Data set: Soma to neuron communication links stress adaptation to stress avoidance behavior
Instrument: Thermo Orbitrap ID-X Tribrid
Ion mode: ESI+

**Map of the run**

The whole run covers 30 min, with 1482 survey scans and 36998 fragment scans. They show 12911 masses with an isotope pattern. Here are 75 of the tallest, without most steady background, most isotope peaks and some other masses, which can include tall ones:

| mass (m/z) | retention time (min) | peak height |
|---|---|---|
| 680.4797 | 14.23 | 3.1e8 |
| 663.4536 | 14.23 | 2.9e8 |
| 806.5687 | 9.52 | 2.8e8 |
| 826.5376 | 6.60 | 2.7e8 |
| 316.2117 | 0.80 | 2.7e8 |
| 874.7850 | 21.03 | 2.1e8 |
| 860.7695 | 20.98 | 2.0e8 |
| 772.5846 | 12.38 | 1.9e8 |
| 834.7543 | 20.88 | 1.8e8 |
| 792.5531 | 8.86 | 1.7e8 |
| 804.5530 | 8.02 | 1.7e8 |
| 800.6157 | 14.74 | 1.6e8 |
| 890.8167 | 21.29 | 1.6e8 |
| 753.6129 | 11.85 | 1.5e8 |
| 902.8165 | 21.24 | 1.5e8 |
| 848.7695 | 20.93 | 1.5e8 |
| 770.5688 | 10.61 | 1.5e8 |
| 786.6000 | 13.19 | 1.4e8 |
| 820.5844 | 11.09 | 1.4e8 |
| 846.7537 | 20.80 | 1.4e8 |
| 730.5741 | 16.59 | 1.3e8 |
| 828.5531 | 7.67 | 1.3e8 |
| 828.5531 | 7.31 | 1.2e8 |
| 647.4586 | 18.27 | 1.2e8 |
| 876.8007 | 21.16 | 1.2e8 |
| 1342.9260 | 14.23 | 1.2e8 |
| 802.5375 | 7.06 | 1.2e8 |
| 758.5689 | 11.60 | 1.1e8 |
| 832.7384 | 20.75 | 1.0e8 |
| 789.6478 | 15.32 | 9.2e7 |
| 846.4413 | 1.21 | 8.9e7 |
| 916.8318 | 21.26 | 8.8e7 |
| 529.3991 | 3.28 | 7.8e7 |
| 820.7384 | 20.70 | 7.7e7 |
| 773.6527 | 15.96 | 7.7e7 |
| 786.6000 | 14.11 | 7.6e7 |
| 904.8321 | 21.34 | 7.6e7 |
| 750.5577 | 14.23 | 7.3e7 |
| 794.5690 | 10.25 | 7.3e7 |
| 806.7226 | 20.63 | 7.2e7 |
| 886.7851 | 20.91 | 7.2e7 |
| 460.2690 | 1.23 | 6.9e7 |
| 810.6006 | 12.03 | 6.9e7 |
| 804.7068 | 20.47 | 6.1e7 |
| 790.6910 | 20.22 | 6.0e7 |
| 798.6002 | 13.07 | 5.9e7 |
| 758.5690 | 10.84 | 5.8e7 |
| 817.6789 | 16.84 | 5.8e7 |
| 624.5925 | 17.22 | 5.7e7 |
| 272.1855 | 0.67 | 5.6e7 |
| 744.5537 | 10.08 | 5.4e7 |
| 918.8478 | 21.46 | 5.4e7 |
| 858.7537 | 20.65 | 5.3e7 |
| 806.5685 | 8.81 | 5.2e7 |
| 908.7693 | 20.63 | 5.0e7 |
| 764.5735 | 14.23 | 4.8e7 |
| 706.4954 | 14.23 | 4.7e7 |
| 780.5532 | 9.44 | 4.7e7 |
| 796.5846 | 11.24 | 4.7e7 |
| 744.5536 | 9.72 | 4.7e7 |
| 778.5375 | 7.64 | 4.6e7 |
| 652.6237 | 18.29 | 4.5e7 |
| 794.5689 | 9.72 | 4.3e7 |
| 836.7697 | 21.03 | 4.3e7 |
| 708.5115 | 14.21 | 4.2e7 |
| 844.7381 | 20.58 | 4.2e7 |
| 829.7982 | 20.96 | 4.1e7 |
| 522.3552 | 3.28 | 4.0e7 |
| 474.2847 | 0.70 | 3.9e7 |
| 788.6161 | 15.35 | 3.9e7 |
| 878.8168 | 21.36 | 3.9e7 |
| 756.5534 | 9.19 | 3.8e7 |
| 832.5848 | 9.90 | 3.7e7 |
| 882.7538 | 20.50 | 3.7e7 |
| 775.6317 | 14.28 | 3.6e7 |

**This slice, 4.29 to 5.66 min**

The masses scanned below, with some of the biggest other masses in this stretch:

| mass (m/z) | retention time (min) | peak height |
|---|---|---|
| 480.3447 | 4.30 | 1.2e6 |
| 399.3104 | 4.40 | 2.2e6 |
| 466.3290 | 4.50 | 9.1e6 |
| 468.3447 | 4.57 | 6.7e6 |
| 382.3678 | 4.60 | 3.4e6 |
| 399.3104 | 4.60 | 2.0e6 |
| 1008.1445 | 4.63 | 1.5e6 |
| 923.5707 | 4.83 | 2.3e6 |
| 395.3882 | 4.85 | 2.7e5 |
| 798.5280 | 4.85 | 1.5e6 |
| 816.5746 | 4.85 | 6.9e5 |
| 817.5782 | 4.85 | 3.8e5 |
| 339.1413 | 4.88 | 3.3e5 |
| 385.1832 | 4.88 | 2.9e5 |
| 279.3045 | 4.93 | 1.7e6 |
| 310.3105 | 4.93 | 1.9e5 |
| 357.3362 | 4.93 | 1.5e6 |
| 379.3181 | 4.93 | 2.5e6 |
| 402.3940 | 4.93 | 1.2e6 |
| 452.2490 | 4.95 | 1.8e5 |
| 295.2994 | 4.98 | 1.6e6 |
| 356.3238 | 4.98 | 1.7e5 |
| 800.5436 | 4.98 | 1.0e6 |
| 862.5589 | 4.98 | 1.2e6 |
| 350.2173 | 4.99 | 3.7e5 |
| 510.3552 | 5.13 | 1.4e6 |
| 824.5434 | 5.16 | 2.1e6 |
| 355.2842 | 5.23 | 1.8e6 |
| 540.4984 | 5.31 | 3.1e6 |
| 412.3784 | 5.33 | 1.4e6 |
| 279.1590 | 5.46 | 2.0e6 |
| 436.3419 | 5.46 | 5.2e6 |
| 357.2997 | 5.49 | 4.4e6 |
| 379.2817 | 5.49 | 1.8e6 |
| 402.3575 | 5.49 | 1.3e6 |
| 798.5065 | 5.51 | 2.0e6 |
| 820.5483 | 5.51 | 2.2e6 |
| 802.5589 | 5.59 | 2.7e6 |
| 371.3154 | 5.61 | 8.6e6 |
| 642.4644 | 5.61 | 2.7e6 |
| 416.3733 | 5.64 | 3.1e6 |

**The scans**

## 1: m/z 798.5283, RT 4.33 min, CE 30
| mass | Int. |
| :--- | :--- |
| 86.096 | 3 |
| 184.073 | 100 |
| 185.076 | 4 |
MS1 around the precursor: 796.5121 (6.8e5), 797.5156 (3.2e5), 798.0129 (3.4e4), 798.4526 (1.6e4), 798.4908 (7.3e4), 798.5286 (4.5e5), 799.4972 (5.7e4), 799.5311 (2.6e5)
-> Ion C43H77NO10P+, likely [M+H]+ of C43H76NO10P; structure open. Class: Glycerophospholipids.
Peaks:
  184.073 C5H15NO4P+
Chance of each structure for C43H76NO10P [M+H]+:
  CCCCCCCCCCCCCCC(=O)OCC(COP(=O)([O-])OCC[N+](C)(C)C)OC(=O)CCCC=CCC1C=CC(=O)C1C=CC(O)CCCCC, p=0.15
  CCCCCCCCCCCCCCC(=O)OC(COC(=O)CCCC=CCC1C=CC(=O)C1C=CC(O)CCCCC)COP(=O)([O-])OCC[N+](C)(C)C, p=0.07
  none of these, p=0.78

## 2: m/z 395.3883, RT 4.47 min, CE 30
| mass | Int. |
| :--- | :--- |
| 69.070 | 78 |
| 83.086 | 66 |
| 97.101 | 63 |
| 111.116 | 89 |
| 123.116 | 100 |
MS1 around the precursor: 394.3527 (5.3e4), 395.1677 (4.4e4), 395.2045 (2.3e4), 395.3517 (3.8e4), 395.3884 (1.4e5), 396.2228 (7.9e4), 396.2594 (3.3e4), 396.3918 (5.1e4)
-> Tentatively the lipid FA 25:1 methyl ester (C26H50O2, [M+H]+). The spectrum may be mixed.
Peaks:
  69.070 C5H9+
  83.086 C6H11+
  97.101 C7H13+
  111.116 C8H15+
  123.116 C9H15+

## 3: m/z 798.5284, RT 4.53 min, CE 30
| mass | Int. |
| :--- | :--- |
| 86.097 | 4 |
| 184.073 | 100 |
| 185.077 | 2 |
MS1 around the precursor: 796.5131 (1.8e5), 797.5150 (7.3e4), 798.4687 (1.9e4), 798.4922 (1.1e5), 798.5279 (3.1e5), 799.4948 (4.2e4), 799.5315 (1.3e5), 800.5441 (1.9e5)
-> Tentative composition C43H77NO10P+. Class: Glycerophospholipids.
Peaks:
  184.073 C5H15NO4P+

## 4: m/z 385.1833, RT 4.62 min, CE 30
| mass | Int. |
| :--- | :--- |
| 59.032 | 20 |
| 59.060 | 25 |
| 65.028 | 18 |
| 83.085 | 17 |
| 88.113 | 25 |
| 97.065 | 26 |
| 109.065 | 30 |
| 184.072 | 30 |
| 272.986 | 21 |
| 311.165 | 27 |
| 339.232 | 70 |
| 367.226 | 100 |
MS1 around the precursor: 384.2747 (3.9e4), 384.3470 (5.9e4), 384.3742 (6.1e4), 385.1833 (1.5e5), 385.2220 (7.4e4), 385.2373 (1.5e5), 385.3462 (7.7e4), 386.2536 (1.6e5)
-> Low-mass fragments fit 109.065 C7H9O+, 97.065 C6H9O+, 83.085 C6H11+, 59.060 C2H7N2+. The spectrum may be mixed.

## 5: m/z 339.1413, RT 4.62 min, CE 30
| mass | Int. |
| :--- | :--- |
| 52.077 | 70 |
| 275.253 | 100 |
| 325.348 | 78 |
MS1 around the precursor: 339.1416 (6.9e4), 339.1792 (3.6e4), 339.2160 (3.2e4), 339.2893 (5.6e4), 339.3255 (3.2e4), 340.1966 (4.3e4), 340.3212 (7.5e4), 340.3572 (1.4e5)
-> Ion formula C15H24NaO7+; adduct and structure open. Another ion of the same compound would help confirm this. Much of the strong signal is not assigned to this ion. The spectrum may be mixed.

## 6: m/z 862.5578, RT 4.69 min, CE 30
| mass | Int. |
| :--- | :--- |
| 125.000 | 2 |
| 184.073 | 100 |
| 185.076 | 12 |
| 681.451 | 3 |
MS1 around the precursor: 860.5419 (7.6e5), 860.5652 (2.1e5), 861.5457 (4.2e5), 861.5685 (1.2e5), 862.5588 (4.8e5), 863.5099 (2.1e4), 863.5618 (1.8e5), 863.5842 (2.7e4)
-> Tentative composition C48H81NO10P+. Class: Glycerophospholipids.
Peaks:
  184.073 C5H15NO4P+
Chance of each structure for C48H80NO10P [M+H]+:
  CCCCCC=CCC=CCC=CC=CC(=O)CCCC(=O)OC(COC(=O)CCCCCCCCc1oc(CCCCC)c(C)c1C)COP(=O)([O-])OCC[N+](C)(C)C, p=0.04
  CCCCCC=CCC=CCC=CC=CC(=O)CCCC(=O)OC(COC(=O)CCCCCCCCCCc1oc(CCC)c(C)c1C)COP(=O)([O-])OCC[N+](C)(C)C, p=0.04
  CCC=CC(O)CC=CC=CCC=CCC=CCCCC(=O)OC(COC(=O)CCCCCCCCc1oc(CCCCC)c(C)c1C)COP(=O)([O-])OCC[N+](C)(C)C, p=0.03
  CCCCCC=CCC=CCC=CC=CC(=O)CCCC(=O)OCC(COP(=O)([O-])OCC[N+](C)(C)C)OC(=O)CCCCCCCCc1oc(CCCCC)c(C)c1C, p=0.03
  none of these, p=0.86

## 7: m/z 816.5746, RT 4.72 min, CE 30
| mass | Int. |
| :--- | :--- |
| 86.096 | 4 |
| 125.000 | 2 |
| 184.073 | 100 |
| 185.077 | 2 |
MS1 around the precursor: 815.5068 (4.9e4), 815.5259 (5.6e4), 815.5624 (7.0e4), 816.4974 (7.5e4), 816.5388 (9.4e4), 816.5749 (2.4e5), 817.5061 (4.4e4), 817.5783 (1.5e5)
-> Tentative composition C44H83NO10P+. Class: Glycerophospholipids.
Peaks:
  184.073 C5H15NO4P+

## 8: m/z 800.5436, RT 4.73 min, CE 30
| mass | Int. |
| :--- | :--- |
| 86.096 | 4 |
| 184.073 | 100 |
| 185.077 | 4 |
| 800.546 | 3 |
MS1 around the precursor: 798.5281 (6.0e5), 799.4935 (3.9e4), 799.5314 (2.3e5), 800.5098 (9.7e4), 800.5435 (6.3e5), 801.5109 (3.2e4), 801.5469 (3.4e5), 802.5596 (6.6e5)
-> Ion C43H79NO10P+, likely [M+H]+ of C43H78NO10P; structure open. Class: Glycerophospholipids.
Peaks:
  184.073 C5H15NO4P+
  800.546 C43H79NO10P+ (precursor)

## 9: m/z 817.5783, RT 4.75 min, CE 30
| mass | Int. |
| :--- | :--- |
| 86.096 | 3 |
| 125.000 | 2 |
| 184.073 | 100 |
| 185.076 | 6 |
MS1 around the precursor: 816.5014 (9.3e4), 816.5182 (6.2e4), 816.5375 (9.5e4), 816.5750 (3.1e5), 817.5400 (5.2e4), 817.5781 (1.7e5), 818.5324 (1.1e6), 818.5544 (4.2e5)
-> Tentatively the lipid PC 36:3;O2 (C44H82NO10P, [M+H]+). What was isolated is the M+1 isotope of that ion.

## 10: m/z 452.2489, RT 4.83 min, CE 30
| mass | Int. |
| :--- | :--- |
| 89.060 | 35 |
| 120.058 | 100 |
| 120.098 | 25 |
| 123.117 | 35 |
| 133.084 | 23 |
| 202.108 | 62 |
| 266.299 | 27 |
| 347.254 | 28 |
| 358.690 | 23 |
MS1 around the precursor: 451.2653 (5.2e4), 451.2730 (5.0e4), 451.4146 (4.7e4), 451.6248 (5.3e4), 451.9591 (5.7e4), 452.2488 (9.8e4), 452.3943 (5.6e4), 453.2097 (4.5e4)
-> Low-mass fragments fit 123.117 C9H15+, 89.060 C4H9O2+. Possible markers: 89.060 (polyethylene glycol unit). The spectrum may be mixed.

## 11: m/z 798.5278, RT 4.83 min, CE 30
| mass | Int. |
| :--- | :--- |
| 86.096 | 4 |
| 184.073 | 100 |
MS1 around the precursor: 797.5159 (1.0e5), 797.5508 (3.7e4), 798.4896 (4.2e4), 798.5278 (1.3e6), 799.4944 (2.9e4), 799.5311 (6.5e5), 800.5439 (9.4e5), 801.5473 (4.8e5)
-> Tentative composition C43H77NO10P+. Class: Glycerophospholipids.
Peaks:
  86.096 C5H12N+
  184.073 C5H15NO4P+

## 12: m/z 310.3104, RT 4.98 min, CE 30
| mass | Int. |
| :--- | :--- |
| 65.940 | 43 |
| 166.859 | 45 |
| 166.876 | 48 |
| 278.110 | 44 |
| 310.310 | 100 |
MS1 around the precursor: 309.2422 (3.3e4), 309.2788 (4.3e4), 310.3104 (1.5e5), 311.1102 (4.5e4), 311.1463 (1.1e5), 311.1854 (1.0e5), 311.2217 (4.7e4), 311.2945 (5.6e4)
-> Tentative composition C20H40NO+. Another ion of the same compound would help confirm this. Much of the strong signal is not assigned to this ion.

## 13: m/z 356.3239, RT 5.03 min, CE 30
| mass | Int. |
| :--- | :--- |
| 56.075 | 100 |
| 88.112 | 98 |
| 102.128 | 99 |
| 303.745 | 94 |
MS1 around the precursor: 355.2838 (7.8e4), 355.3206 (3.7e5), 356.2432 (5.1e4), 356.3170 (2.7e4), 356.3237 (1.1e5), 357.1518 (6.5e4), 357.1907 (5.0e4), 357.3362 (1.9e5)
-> Ion formula C22H43O3+; adduct and structure open. What was isolated is the M+1 isotope of that ion. The spectrum may be mixed.

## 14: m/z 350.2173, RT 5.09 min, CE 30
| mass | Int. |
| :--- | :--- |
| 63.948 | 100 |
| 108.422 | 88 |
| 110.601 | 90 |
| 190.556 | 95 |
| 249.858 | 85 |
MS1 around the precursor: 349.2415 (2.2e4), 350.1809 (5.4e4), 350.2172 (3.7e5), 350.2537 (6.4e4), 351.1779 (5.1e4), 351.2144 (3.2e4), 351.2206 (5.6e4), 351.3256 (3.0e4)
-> Tentative composition C16H32NO7+. This scan alone may not settle the call. Much of the strong signal is not assigned to this ion.

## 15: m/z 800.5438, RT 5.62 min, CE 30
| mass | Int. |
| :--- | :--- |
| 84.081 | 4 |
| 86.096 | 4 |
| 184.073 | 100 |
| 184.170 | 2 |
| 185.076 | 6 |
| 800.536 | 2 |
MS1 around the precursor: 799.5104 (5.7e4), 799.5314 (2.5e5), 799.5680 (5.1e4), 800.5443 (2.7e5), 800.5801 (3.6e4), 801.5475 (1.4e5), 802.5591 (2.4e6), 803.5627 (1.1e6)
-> Ion C43H79NO10P+, likely [M+H]+ of C43H78NO10P; structure open. Class: Glycerophospholipids.
Peaks:
  86.096 C5H12N+
  184.073 C5H15NO4P+
  800.536 C43H79NO10P+ (precursor)

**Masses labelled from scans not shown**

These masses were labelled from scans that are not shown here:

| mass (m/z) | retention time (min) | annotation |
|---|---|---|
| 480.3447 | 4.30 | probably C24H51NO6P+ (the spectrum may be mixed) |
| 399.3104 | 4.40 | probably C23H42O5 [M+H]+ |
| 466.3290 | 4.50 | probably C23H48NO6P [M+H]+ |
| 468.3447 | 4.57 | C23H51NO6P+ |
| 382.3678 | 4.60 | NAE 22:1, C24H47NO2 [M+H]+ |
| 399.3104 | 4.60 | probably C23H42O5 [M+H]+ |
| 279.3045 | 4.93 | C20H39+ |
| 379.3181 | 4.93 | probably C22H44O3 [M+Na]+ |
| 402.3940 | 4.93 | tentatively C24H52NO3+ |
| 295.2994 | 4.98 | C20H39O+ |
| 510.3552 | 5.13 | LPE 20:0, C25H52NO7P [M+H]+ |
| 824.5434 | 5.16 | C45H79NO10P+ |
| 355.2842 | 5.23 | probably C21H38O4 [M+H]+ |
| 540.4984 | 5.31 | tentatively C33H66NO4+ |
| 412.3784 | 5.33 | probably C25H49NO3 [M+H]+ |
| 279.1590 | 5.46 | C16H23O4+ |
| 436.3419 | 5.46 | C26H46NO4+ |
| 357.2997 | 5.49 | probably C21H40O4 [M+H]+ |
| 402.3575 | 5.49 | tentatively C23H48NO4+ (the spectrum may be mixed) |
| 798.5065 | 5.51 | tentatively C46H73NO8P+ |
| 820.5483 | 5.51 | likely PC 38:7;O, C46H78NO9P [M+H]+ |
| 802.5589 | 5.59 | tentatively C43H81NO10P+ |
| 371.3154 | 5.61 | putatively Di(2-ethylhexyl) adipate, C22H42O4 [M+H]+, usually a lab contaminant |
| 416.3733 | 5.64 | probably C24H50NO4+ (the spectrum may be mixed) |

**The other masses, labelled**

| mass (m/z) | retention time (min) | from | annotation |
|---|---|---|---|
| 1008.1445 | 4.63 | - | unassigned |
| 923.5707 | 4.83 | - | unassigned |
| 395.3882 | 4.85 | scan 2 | tentatively FA 25:1 methyl ester, C26H50O2 [M+H]+ (the spectrum may be mixed) |
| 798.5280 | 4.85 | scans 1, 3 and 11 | probably C43H76NO10P [M+H]+ |
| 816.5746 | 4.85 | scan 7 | tentatively C44H83NO10P+ |
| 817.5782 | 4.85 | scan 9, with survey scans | probably an isotope peak of 816.5746 |
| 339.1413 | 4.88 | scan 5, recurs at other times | probably C15H24NaO7+ (the spectrum may be mixed) (perhaps background, or a peak's tail) |
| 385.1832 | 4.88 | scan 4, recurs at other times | unassigned (perhaps background, or a peak's tail) |
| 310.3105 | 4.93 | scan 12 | tentatively C20H40NO+ (the spectrum may be mixed) |
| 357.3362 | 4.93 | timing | probably [M+H]+ of the molecule that gives 379.3181 (C22H44O3) |
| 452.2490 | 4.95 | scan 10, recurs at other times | unassigned (perhaps background, or a peak's tail) |
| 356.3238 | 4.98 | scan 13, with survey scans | probably an isotope peak of 355.3206 |
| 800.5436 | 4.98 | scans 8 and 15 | probably C43H78NO10P [M+H]+ |
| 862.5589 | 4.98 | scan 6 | tentatively C48H81NO10P+ |
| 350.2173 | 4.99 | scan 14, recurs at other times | tentatively C16H32NO7+ (the spectrum may be mixed) (perhaps background, or a peak's tail) |
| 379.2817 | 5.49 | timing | probably [M+Na]+ of the molecule that gives 357.2997 (C21H40O4) |
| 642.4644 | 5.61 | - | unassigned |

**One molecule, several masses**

- At 4.93 min, 2 masses probably come from one molecule, C22H44O3: 379.3181 [M+Na]+ and 357.3362 [M+H]+.
- At 5.49 min, 2 masses probably come from one molecule, C21H40O4: 357.2997 [M+H]+ and 379.2817 [M+Na]+.